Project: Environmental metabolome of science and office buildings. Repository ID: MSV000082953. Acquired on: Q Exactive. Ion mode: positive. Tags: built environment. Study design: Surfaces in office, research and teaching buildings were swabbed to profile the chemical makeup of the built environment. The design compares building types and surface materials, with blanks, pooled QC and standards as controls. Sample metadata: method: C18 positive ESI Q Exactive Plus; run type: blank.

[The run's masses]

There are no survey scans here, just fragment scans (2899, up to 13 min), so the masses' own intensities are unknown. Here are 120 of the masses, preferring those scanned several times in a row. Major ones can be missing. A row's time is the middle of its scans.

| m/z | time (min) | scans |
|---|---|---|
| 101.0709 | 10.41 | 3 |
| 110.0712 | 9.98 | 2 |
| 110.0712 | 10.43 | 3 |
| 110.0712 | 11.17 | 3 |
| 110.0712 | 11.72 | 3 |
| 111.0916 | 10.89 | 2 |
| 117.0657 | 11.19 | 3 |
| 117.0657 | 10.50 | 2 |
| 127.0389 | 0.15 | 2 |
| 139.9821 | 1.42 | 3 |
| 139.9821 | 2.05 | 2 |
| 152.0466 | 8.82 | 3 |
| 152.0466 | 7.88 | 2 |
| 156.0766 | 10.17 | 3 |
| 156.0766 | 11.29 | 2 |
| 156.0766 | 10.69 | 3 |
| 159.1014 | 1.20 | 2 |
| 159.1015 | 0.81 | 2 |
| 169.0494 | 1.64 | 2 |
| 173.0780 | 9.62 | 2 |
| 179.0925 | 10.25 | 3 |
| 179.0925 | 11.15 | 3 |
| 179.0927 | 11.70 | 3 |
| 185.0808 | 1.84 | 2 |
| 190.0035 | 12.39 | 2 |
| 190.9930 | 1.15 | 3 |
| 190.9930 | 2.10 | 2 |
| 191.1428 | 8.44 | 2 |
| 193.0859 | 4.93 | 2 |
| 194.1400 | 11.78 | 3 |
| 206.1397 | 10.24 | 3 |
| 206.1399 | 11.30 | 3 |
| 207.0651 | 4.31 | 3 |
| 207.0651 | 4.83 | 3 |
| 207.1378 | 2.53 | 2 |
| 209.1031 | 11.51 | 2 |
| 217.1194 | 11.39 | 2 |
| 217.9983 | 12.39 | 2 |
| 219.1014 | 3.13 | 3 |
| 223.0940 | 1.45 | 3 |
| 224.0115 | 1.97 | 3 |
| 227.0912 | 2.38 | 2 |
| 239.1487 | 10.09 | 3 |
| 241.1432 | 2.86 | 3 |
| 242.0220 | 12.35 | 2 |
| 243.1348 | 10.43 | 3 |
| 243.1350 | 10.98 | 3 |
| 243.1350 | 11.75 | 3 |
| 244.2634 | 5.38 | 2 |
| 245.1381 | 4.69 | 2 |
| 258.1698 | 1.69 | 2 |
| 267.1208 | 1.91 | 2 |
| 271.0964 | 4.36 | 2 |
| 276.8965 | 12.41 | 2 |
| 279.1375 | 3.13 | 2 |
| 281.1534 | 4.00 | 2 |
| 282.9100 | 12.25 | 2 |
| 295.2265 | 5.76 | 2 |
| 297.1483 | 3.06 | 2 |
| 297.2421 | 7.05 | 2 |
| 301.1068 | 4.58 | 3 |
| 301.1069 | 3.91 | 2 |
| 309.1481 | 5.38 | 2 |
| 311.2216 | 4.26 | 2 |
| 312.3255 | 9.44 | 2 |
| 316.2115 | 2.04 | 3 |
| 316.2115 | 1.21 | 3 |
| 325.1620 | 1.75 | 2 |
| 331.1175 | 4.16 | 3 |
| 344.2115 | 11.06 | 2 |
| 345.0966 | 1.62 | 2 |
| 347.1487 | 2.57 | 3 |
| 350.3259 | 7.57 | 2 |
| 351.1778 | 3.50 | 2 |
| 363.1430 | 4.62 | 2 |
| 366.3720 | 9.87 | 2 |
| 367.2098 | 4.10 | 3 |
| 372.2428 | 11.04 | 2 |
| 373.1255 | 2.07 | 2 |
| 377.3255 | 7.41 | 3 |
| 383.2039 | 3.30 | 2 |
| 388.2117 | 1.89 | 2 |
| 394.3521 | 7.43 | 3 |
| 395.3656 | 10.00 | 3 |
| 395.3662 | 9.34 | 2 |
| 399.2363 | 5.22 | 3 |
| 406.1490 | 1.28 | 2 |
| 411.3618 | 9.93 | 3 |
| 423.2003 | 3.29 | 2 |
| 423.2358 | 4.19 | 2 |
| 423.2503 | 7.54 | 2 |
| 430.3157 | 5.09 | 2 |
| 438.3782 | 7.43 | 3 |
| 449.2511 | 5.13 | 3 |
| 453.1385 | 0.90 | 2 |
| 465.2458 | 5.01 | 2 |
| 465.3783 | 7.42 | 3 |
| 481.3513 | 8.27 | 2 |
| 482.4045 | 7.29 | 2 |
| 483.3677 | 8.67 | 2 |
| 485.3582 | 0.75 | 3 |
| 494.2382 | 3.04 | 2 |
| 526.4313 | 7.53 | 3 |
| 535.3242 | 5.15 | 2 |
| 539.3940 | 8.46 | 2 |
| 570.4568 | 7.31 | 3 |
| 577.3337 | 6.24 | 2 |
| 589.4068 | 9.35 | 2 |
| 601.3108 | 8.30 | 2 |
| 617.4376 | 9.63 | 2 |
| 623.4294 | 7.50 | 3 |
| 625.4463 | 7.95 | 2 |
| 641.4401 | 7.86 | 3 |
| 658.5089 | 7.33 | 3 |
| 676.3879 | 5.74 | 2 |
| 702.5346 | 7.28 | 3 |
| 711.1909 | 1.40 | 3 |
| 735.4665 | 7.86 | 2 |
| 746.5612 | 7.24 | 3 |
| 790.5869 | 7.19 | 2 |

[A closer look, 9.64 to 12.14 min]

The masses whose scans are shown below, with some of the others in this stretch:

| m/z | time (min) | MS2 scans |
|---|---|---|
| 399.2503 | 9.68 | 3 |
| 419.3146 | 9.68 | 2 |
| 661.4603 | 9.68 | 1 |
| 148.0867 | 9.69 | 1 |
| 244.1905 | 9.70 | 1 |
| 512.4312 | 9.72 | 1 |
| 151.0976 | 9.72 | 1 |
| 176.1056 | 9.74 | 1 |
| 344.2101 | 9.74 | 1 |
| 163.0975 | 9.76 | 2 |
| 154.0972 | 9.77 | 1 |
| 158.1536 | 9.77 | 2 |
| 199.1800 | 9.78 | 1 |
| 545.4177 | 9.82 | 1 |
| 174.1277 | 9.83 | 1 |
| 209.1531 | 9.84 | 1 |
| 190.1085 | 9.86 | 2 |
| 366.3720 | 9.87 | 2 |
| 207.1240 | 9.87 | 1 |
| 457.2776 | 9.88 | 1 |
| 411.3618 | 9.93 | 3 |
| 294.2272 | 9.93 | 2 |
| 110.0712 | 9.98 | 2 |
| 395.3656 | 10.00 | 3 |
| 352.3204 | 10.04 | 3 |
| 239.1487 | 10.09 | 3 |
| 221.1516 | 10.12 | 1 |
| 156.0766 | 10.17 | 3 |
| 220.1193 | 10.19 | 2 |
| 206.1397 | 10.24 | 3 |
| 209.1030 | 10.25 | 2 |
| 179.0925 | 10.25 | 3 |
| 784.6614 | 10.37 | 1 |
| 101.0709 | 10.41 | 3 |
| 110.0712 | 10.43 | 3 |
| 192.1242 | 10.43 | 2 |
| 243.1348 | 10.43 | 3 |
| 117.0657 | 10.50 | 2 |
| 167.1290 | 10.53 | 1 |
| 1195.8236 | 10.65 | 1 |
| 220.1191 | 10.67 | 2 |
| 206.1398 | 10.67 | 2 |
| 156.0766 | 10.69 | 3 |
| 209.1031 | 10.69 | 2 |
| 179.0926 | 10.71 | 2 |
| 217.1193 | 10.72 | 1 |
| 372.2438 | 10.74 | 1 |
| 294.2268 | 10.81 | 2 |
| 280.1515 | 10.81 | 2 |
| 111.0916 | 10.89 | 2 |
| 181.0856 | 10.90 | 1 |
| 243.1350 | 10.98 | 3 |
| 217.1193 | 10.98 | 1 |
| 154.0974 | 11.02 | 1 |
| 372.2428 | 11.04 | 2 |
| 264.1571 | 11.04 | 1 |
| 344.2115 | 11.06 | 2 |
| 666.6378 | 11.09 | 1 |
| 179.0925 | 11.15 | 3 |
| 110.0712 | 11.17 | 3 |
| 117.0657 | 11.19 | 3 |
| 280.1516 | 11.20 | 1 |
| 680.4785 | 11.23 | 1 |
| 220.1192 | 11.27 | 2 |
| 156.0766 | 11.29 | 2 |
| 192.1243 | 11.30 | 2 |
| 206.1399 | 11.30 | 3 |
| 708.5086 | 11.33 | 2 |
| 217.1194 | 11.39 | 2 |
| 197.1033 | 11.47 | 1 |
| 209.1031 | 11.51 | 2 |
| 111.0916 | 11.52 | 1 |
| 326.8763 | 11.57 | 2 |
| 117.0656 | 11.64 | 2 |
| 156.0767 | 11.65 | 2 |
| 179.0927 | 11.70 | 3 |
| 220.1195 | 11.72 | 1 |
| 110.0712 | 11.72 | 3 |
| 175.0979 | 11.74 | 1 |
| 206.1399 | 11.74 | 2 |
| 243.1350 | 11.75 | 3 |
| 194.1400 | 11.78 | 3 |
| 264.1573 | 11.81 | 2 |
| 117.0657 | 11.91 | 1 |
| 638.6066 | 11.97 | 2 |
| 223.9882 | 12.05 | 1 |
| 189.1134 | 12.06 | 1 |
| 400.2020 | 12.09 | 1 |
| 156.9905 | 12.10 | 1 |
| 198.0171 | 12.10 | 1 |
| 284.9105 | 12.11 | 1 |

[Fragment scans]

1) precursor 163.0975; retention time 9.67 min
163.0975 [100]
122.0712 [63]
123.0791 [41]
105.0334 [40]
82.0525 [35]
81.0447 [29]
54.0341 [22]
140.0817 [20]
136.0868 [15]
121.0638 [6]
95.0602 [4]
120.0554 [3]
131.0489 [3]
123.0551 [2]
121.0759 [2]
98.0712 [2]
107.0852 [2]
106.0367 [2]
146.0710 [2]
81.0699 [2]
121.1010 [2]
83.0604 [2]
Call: The ion is C8H11N4+.
Assigned peaks:
163.0975 = precursor
136.0868 = C7H10N3+ loss of HCN
123.0791 = C6H9N3+•
122.0712 = C6H8N3+ loss of C2H3N
120.0554 = C6H6N3+ loss of C2H5N
95.0602 = C5H7N2+ loss of C3H4N2
81.0447 = C4H5N2+ loss of C4H6N2
54.0341 = C3H4N+

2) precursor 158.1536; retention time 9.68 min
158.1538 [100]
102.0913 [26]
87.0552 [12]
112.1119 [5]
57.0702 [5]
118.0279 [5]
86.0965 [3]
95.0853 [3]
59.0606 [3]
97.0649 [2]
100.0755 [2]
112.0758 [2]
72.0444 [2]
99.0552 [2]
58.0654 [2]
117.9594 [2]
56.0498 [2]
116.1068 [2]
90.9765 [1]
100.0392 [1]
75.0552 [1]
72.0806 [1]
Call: Ion C9H20NO+, likely [M+H]+ of C9H19NO; structure open.
Assigned peaks:
158.1538 = precursor
116.1068 = C6H14NO+ loss of C3H6
112.1119 = C7H14N+ loss of C2H6O
102.0913 = C5H12NO+ loss of C4H8
100.0755 = C5H10NO+ loss of C4H10
95.0853 = C7H11+
86.0965 = C5H12N+ loss of C4H8O
72.0806 = C4H10N+ loss of C5H10O
72.0444 = C3H6NO+ loss of C6H14
58.0654 = C3H8N+
57.0702 = C4H9+
56.0498 = C3H6N+

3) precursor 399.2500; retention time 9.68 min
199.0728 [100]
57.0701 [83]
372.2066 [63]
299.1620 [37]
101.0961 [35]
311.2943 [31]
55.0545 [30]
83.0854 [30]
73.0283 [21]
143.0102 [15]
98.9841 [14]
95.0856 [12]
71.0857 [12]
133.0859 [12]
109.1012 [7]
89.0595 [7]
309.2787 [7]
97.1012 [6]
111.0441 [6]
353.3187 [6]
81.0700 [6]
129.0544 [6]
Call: [M+H]+ of C18H39O7P: Tri(butoxyethyl)phosphate, CCCCOCCOP(=O)(OCCOCCCC)OCCOCCCC.
Assigned peaks:
299.1620 = C12H28O6P+
199.0728 = C6H16O5P+
143.0102 = C2H8O5P+
133.0859 = C6H13O3+
129.0544 = C6H9O3+
111.0441 = C6H7O2+
109.1012 = C8H13+
101.0961 = C6H13O+
98.9841 = H4O4P+
97.1012 = C7H13+
95.0856 = C7H11+
89.0595 = C4H9O2+
83.0854 = C6H11+
81.0700 = C6H9+
73.0283 = C3H5O2+
71.0857 = C5H11+
57.0701 = C4H9+
55.0545 = C4H7+
Candidates for C18H39O7P [M+H]+, with the chance of each:
Tri(butoxyethyl)phosphate, CCCCOCCOP(=O)(OCCOCCCC)OCCOCCCC (0.92)
none of these (0.08)

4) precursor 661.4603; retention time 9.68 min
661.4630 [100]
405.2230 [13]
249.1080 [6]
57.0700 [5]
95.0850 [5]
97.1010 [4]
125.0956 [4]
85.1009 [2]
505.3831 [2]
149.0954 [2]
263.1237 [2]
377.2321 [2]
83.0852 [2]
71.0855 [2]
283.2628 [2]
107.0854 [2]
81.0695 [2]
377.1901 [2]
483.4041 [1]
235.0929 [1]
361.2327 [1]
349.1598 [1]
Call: By mass alone: 107.0854 C8H11+, 97.1010 C7H13+, 95.0850 C7H11+, 85.1009 C6H13+, 83.0852 C6H11+, 81.0695 C6H9+, 71.0855 C5H11+, 57.0700 C4H9+.

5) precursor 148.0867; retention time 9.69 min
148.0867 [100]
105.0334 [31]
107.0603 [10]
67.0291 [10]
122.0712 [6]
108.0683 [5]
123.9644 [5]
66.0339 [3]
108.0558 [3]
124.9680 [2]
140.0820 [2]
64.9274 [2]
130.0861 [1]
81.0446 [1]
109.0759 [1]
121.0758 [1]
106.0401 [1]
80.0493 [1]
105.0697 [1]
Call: Tentative composition C8H10N3+.

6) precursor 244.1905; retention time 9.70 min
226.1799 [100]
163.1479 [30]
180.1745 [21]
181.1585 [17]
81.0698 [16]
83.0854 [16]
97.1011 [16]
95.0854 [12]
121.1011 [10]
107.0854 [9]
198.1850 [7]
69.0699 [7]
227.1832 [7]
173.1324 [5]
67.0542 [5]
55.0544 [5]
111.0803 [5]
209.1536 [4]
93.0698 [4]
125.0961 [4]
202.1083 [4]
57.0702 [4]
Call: Ion C13H26NO3+, likely [M+H]+ of C13H25NO3; structure open.
Assigned peaks:
226.1799 = C13H24NO2+ loss of H2O
209.1536 = C13H21O2+ loss of H2O + NH3
198.1850 = C12H24NO+ loss of CH2O2
181.1585 = C12H21O+ loss of CH5NO2
180.1745 = C12H22N+ loss of CH2O2 + H2O
173.1324 = C13H17+
163.1479 = C12H19+
121.1011 = C9H13+
111.0803 = C7H11O+
107.0854 = C8H11+
97.1011 = C7H13+
95.0854 = C7H11+
93.0698 = C7H9+
83.0854 = C6H11+
81.0698 = C6H9+
69.0699 = C5H9+
67.0542 = C5H7+
55.0544 = C4H7+
Candidates for C13H25NO3 [M+H]+, with the chance of each:
13-amino-13-oxotridecanoic acid, NC(=O)CCCCCCCCCCCC(=O)O (in silico) (0.21)
none of these (0.79)

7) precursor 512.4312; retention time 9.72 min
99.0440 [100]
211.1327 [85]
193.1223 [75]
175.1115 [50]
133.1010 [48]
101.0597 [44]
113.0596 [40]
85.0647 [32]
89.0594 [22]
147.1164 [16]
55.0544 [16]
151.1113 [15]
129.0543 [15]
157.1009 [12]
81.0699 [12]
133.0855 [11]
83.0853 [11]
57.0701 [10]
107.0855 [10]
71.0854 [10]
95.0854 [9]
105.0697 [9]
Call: Ion C30H58NO5+, likely [M+NH4]+ of C30H54O5; structure open.
Assigned peaks:
211.1327 = C12H19O3+
193.1223 = C12H17O2+
175.1115 = C12H15O+
157.1009 = C12H13+
151.1113 = C10H15O+
147.1164 = C11H15+
133.1010 = C10H13+
129.0543 = C6H9O3+
113.0596 = C6H9O2+
107.0855 = C8H11+
105.0697 = C8H9+
101.0597 = C5H9O2+
99.0440 = C5H7O2+
95.0854 = C7H11+
85.0647 = C5H9O+
83.0853 = C6H11+
81.0699 = C6H9+
71.0854 = C5H11+
57.0701 = C4H9+
55.0544 = C4H7+

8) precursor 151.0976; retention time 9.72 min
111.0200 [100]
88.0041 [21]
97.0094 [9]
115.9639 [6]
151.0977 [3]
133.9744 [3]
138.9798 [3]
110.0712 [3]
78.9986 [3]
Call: The ion is C7H11N4+. A better scan would help confirm this. Some main peaks are unassigned, so the spectrum may be mixed.

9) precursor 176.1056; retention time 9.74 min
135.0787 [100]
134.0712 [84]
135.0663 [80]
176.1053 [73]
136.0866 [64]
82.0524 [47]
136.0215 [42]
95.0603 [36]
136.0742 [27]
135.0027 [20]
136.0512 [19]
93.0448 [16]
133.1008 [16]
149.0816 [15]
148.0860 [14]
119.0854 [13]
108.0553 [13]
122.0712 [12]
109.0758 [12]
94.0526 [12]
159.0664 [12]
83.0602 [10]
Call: Mass differences fit HNCO to 133.1008. By mass alone: 149.0816 C7H9N4+, 136.0866 C7H10N3+, 135.0663 C6H7N4+, 134.0712 C7H8N3+, 133.1008 C10H13+, 122.0712 C6H8N3+, 119.0854 C9H11+, 109.0758 C6H9N2+, 108.0553 C5H6N3+.

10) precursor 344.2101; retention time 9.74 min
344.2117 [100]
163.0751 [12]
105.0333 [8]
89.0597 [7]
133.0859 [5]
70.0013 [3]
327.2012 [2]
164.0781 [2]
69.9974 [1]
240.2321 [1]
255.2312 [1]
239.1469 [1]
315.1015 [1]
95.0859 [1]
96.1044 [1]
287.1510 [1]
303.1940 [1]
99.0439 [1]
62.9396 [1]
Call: By mass alone: 133.0859 C6H13O3+, 95.0859 C7H11+, 89.0597 C4H9O2+. Possible markers: 133.0859 (polyethylene glycol unit), 89.0597 (polyethylene glycol unit).

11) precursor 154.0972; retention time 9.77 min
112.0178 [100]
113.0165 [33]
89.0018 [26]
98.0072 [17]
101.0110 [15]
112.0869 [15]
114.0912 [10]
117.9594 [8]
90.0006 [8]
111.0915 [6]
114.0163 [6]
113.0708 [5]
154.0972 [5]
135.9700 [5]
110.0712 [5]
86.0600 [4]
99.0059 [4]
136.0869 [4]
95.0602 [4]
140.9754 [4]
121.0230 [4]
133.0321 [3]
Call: Ion C7H12N3O+, likely [M+H]+ of C7H11N3O; structure open. Some main peaks are unassigned, so the spectrum may be mixed.

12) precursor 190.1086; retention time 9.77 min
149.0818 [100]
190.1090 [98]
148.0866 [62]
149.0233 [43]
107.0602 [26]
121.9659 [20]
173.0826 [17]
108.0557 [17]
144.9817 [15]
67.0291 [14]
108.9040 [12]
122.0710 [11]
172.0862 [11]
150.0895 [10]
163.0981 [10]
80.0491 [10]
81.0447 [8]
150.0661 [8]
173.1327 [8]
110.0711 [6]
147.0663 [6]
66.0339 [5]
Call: The ion is C9H12N5+.
Assigned peaks:
190.1090 = precursor
173.0826 = C9H9N4+ loss of NH3
163.0981 = C8H11N4+ loss of HCN
150.0895 = C7H10N4+•
149.0818 = C7H9N4+ loss of C2H3N
148.0866 = C8H10N3+ loss of CH2N2
147.0663 = C7H7N4+ loss of C2H5N
122.0710 = C6H8N3+ loss of C3H4N2
110.0711 = C5H8N3+ loss of C4H4N2
108.0557 = C5H6N3+ loss of C4H6N2
107.0602 = C6H7N2+ loss of C3H5N3
81.0447 = C4H5N2+
80.0491 = C5H6N+
67.0291 = C3H3N2+
66.0339 = C4H4N+

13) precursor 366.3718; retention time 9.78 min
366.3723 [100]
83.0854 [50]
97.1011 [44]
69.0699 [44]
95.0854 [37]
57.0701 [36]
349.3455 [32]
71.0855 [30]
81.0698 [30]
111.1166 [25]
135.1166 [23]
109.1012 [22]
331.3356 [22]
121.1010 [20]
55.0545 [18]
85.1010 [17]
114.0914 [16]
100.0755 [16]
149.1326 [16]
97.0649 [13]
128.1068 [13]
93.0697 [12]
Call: Ion C24H48NO+, likely [M+H]+ of C24H47NO; structure open.
Assigned peaks:
366.3723 = precursor
349.3455 = C24H45O+ loss of NH3
331.3356 = C24H43+ loss of H2O + NH3
149.1326 = C11H17+
135.1166 = C10H15+
128.1068 = C7H14NO+
121.1010 = C9H13+
114.0914 = C6H12NO+
111.1166 = C8H15+
109.1012 = C8H13+
100.0755 = C5H10NO+
97.1011 = C7H13+
97.0649 = C6H9O+
95.0854 = C7H11+
93.0697 = C7H9+
85.1010 = C6H13+
83.0854 = C6H11+
81.0698 = C6H9+
71.0855 = C5H11+
69.0699 = C5H9+
57.0701 = C4H9+
55.0545 = C4H7+

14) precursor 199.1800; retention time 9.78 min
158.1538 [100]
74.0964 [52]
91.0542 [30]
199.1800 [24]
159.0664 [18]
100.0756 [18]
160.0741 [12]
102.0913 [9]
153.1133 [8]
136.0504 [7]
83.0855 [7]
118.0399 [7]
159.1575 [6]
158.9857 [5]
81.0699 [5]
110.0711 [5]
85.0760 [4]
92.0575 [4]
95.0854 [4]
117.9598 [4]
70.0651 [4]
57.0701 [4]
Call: The ion is C11H23N2O+. A better scan would help confirm this.
Assigned peaks:
199.1800 = precursor
158.1538 = C9H20NO+ loss of C2H3N
102.0913 = C5H12NO+ loss of C6H11N
100.0756 = C5H10NO+ loss of C6H13N
95.0854 = C7H11+
91.0542 = C7H7+
85.0760 = C4H9N2+
83.0855 = C6H11+
81.0699 = C6H9+
74.0964 = C4H12N+

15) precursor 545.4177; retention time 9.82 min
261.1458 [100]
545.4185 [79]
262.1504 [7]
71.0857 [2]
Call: Tentative composition C32H58NaO5+.
Assigned peaks:
545.4185 = precursor
261.1458 = C14H22NaO3+

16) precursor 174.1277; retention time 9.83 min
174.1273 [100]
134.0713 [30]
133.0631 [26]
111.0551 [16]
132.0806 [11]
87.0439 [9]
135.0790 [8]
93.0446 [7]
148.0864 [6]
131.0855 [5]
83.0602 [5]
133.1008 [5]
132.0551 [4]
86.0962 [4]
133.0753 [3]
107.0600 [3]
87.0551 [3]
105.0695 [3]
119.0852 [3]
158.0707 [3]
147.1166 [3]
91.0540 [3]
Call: Tentative composition C12H16N+.

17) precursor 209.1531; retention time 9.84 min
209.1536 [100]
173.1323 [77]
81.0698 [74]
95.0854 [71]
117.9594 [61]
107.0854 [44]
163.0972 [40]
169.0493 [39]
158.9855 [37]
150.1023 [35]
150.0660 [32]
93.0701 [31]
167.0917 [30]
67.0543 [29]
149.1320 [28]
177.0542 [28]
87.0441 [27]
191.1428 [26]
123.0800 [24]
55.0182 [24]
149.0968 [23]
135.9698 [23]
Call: The ion is C13H21O2+.
Assigned peaks:
209.1536 = precursor
191.1428 = C13H19O+ loss of H2O
173.1323 = C13H17+ loss of 2 H2O
149.1320 = C11H17+ loss of C2H4O2
149.0968 = C10H13O+ loss of C3H8O
123.0800 = C8H11O+ loss of C5H10O
107.0854 = C8H11+
95.0854 = C7H11+
93.0701 = C7H9+
87.0441 = C4H7O2+
81.0698 = C6H9+
67.0543 = C5H7+
55.0182 = C3H3O+

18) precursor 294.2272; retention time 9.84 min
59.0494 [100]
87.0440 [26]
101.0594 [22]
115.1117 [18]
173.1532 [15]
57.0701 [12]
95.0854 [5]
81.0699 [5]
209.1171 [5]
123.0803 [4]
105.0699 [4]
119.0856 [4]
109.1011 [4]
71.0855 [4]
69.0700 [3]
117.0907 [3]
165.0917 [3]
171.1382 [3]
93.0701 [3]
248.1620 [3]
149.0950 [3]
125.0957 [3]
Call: Ion C14H32NO5+, likely [M+NH4]+ of C14H28O5; structure open.
Assigned peaks:
173.1532 = C10H21O2+
123.0803 = C8H11O+
115.1117 = C7H15O+
105.0699 = C8H9+
101.0594 = C5H9O2+
95.0854 = C7H11+
87.0440 = C4H7O2+
81.0699 = C6H9+
59.0494 = C3H7O+
57.0701 = C4H9+

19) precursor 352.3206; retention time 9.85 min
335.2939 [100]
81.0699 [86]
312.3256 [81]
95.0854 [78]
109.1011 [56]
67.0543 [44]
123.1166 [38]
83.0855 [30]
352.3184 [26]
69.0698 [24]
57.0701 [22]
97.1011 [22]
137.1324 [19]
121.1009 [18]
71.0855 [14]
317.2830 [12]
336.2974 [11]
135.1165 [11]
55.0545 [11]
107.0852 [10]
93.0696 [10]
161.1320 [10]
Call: The ion is C22H42NO2+.
Assigned peaks:
352.3184 = precursor
335.2939 = C22H39O2+ loss of NH3
317.2830 = C22H37O+ loss of H2O + NH3
161.1320 = C12H17+
137.1324 = C10H17+
135.1165 = C10H15+
123.1166 = C9H15+
121.1009 = C9H13+
109.1011 = C8H13+
107.0852 = C8H11+
97.1011 = C7H13+
95.0854 = C7H11+
93.0696 = C7H9+
83.0855 = C6H11+
81.0699 = C6H9+
71.0855 = C5H11+
69.0698 = C5H9+
67.0543 = C5H7+
57.0701 = C4H9+
55.0545 = C4H7+

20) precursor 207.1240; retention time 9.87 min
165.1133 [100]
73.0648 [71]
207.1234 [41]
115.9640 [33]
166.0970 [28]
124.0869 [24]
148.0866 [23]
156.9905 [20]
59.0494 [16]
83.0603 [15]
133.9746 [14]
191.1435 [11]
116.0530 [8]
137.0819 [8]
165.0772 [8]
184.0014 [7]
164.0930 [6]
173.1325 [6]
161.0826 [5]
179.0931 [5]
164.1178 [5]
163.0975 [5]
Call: Tentative composition C10H15N4O+.
Assigned peaks:
207.1234 = precursor
179.0931 = C8H11N4O+ loss of C2H4
166.0970 = C8H12N3O+ loss of C2H3N
165.1133 = C8H13N4+ loss of C2H2O
165.0772 = C7H9N4O+ loss of C3H6
164.1178 = C9H14N3+ loss of HNCO
163.0975 = C8H11N4+ loss of C2H4O
161.0826 = C8H9N4+ loss of C2H6O
148.0866 = C8H10N3+ loss of C2H5NO
137.0819 = C6H9N4+ loss of C4H6O
124.0869 = C6H10N3+ loss of C4H5NO
83.0603 = C4H7N2+
73.0648 = C4H9O+
59.0494 = C3H7O+

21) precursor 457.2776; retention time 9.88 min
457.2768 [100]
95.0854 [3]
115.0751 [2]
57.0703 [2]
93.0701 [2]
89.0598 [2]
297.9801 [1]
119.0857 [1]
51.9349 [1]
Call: Tentative composition C22H42NaO8+. This ion alone may not settle the call.
Assigned peaks:
457.2768 = precursor
119.0857 = C9H11+
115.0751 = C6H11O2+
95.0854 = C7H11+
93.0701 = C7H9+
89.0598 = C4H9O2+
57.0703 = C4H9+

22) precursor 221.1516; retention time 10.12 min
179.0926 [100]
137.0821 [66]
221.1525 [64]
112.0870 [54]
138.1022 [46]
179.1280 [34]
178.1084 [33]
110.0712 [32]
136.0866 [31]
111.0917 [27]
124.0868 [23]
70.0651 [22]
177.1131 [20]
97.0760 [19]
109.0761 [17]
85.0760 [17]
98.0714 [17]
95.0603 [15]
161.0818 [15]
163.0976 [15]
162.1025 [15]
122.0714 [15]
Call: By mass alone: 163.0976 C8H11N4+, 162.1025 C9H12N3+, 161.0818 C8H9N4+, 138.1022 C7H12N3+, 137.0821 C6H9N4+, 136.0866 C7H10N3+, 124.0868 C6H10N3+, 122.0714 C6H8N3+, 112.0870 C5H10N3+, 110.0712 C5H8N3+, 98.0714 C4H8N3+, 85.0760 C4H9N2+, 70.0651 C4H8N+. Possible markers: 110.0712 (histidine immonium), 70.0651 (proline immonium).

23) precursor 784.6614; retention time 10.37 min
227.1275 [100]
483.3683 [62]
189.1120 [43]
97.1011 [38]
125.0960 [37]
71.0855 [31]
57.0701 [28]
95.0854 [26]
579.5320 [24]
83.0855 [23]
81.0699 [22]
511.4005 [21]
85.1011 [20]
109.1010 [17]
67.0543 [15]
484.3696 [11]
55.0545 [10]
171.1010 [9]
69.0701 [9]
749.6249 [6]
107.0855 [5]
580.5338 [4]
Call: By mass alone: 171.1010 C9H15O3+, 109.1010 C8H13+, 97.1011 C7H13+, 95.0854 C7H11+, 85.1011 C6H13+, 83.0855 C6H11+, 81.0699 C6H9+, 71.0855 C5H11+, 69.0701 C5H9+, 67.0543 C5H7+, 57.0701 C4H9+, 55.0545 C4H7+.

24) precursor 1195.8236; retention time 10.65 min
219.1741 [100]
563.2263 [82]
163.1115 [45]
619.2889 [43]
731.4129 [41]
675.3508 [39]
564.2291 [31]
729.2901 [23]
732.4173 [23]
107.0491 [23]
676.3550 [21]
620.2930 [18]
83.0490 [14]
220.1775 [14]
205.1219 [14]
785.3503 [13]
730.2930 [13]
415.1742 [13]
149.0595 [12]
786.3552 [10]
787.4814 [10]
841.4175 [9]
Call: By mass alone: 163.1115 C11H15O+, 107.0491 C7H7O+, 83.0490 C5H7O+.

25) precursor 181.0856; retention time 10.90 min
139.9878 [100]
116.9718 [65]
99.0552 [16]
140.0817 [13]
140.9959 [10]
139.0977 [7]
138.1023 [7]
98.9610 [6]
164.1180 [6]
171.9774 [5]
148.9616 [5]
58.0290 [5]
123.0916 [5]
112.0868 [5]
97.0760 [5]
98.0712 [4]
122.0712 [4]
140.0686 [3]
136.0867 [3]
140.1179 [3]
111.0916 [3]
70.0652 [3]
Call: Tentative composition C10H13O3+. The call may need more than this one scan. Some main peaks are unassigned, so the spectrum may be mixed.

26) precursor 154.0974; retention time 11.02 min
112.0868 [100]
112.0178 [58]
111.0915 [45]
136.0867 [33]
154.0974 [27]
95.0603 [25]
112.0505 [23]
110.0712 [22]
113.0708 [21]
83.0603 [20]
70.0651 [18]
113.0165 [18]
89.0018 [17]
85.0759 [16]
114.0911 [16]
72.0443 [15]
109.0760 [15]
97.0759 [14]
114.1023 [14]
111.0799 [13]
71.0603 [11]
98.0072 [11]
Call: [M+H]+ of C7H11N3O; a weak lead is N-Acetylhistamine, CC(=O)NCCc1c[nH]cn1 or something close to it.
Assigned peaks:
154.0974 = precursor
136.0867 = C7H10N3+ loss of H2O
114.0911 = C6H12NO+ loss of CN2
113.0708 = C5H9N2O+ loss of C2H3N
112.0868 = C5H10N3+ loss of C2H2O
112.0505 = C4H6N3O+ loss of C3H6
111.0915 = C6H11N2+ loss of HNCO
110.0712 = C5H8N3+ loss of C2H4O
109.0760 = C6H9N2+ loss of CH3NO
97.0759 = C5H9N2+ loss of C2H3NO
95.0603 = C5H7N2+ loss of C2H5NO
85.0759 = C4H9N2+ loss of C3H3NO
83.0603 = C4H7N2+ loss of C3H5NO
72.0443 = C3H6NO+ loss of C4H6N2
71.0603 = C3H7N2+ loss of C4H5NO
70.0651 = C4H8N+ loss of C3H4N2O
Candidates for C7H11N3O [M+H]+, with the chance of each:
N-Acetylhistamine, CC(=O)NCCc1c[nH]cn1 (0.49)
none of these (0.51)

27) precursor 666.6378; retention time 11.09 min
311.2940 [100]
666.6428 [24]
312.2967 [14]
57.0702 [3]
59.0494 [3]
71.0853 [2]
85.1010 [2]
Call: Tentative composition C42H84NO4+.
Assigned peaks:
666.6428 = precursor
311.2940 = C20H39O2+

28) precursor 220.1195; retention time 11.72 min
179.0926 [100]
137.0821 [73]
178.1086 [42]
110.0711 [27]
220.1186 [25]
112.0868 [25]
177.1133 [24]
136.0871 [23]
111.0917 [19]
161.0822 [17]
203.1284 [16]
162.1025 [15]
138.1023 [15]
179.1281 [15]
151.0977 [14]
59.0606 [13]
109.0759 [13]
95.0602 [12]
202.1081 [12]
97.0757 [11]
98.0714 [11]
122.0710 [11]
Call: Tentative composition C10H14N5O+.
Assigned peaks:
220.1186 = precursor
202.1081 = C10H12N5+ loss of H2O
179.0926 = C8H11N4O+ loss of C2H3N
178.1086 = C8H12N5+ loss of C2H2O
162.1025 = C9H12N3+ loss of CH2N2O
161.0822 = C8H9N4+ loss of C2H5NO
151.0977 = C7H11N4+ loss of C3H3NO
138.1023 = C7H12N3+ loss of C3H2N2O
137.0821 = C6H9N4+ loss of C4H5NO
136.0871 = C7H10N3+ loss of C3H4N2O
122.0710 = C6H8N3+ loss of C4H6N2O
112.0868 = C5H10N3+
111.0917 = C6H11N2+
110.0711 = C5H8N3+
109.0759 = C6H9N2+
98.0714 = C4H8N3+
97.0757 = C5H9N2+
95.0602 = C5H7N2+
59.0606 = C2H7N2+

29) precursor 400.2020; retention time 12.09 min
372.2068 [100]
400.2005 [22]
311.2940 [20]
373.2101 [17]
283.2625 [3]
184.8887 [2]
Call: Mass differences fit CO to 372.2068. Tentative formulas, best first: C25H26N3O2+, score 0.34.

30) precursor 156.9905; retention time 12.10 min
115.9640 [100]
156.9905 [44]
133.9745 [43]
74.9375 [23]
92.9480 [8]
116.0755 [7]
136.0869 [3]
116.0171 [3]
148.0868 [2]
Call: Reads as inorganic or metal-containing ion.

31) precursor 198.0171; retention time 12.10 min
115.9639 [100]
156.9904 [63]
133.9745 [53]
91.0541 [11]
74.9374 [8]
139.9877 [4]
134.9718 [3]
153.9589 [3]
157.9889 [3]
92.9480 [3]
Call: Reads as inorganic or metal-containing ion. A better scan would help confirm this.

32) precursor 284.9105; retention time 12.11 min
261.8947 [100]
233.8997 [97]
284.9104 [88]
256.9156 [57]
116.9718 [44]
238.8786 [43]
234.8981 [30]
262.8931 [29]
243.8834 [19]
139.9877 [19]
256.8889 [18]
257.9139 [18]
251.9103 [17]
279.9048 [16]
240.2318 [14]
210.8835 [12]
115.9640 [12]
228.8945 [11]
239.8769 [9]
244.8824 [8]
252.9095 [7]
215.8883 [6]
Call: Reads as inorganic or metal-containing ion.

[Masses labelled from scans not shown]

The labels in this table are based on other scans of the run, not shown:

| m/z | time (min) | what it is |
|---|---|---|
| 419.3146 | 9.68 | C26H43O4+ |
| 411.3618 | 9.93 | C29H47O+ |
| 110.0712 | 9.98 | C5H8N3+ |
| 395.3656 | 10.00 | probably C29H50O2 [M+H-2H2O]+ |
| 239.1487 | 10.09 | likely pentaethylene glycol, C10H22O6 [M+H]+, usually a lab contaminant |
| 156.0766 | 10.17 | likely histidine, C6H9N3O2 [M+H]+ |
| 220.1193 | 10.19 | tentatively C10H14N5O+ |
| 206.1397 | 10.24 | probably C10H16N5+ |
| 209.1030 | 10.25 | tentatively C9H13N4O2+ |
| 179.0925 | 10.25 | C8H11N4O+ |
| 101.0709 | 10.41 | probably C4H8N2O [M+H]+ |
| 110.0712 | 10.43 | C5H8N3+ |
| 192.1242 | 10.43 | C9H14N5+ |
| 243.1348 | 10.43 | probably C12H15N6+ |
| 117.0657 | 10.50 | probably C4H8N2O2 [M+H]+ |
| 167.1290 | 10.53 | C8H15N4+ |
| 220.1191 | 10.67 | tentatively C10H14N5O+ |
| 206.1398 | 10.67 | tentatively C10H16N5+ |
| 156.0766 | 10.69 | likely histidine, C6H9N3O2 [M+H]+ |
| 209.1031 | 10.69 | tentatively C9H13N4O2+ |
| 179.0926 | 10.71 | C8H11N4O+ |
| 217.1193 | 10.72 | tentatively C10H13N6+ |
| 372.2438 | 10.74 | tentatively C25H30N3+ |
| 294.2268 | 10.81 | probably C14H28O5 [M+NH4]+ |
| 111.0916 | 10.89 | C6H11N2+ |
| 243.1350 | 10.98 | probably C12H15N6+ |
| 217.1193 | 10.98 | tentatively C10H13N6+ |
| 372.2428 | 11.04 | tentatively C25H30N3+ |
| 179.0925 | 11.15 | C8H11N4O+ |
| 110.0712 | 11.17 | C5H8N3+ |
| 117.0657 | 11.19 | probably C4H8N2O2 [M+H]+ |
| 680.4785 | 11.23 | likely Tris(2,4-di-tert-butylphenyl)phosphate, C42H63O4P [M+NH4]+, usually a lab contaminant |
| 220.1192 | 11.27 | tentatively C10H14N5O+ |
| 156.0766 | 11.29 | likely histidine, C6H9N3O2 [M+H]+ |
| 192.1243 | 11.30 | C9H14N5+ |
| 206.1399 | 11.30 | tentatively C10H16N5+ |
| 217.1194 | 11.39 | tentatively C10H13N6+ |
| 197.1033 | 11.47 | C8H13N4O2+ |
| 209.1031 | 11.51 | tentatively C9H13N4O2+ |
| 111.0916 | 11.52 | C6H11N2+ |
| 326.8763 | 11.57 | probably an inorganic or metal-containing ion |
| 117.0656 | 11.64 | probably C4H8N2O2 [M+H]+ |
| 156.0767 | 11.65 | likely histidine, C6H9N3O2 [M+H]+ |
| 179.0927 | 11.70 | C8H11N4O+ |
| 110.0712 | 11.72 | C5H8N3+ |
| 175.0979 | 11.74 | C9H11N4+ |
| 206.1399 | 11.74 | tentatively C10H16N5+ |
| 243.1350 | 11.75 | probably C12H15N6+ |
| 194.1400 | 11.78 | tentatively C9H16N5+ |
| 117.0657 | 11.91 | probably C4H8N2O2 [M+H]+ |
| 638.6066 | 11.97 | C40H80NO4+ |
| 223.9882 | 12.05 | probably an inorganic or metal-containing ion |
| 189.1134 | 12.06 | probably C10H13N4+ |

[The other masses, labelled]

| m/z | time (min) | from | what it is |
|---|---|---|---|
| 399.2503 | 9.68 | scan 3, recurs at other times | Tri(butoxyethyl)phosphate, C18H39O7P [M+H]+, usually a lab contaminant (perhaps background, or a peak's tail) |
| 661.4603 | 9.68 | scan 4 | unknown |
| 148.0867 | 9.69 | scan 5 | tentatively C8H10N3+ |
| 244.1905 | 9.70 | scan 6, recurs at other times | probably C13H25NO3 [M+H]+ (perhaps background, or a peak's tail) |
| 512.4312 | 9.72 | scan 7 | probably C30H54O5 [M+NH4]+ |
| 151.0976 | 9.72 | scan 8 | probably C7H11N4+ (the spectrum may be mixed) |
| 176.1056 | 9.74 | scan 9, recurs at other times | unknown (perhaps background, or a peak's tail) |
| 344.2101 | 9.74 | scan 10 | unknown |
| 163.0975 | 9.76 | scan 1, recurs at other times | C8H11N4+ (perhaps background, or a peak's tail) |
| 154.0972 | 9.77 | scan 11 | probably C7H11N3O [M+H]+ (the spectrum may be mixed) |
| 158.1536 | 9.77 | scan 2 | probably C9H19NO [M+H]+ |
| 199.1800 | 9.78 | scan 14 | probably C11H23N2O+ |
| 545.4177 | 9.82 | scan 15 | tentatively C32H58NaO5+ |
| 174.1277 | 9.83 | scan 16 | tentatively C12H16N+ |
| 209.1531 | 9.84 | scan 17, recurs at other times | C13H21O2+ (perhaps background, or a peak's tail) |
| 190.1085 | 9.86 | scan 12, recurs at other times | C9H12N5+ (perhaps background, or a peak's tail) |
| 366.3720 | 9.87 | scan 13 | probably C24H47NO [M+H]+ |
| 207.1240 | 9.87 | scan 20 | tentatively C10H15N4O+ |
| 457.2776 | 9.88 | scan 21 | tentatively C22H42NaO8+ |
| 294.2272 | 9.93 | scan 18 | probably C14H28O5 [M+NH4]+ |
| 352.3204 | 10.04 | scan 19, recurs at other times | C22H42NO2+ (perhaps background, or a peak's tail) |
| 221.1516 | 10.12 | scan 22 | unknown |
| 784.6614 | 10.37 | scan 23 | unknown |
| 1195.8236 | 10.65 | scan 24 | unknown |
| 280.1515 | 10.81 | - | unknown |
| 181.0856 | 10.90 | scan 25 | tentatively C10H13O3+ (the spectrum may be mixed) |
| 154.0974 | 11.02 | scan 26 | tentatively N-Acetylhistamine or an isomer, C7H11N3O [M+H]+ |
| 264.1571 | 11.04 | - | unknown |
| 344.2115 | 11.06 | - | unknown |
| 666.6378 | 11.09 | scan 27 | tentatively C42H84NO4+ |
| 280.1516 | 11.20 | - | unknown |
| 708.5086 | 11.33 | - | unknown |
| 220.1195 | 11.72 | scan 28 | tentatively C10H14N5O+ |
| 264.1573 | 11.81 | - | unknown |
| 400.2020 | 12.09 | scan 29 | unknown |
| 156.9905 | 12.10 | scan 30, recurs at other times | probably an inorganic or metal-containing ion (perhaps background, or a peak's tail) |
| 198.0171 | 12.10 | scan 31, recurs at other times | probably an inorganic or metal-containing ion (perhaps background, or a peak's tail) |
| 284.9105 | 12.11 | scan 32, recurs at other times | probably an inorganic or metal-containing ion (perhaps background, or a peak's tail) |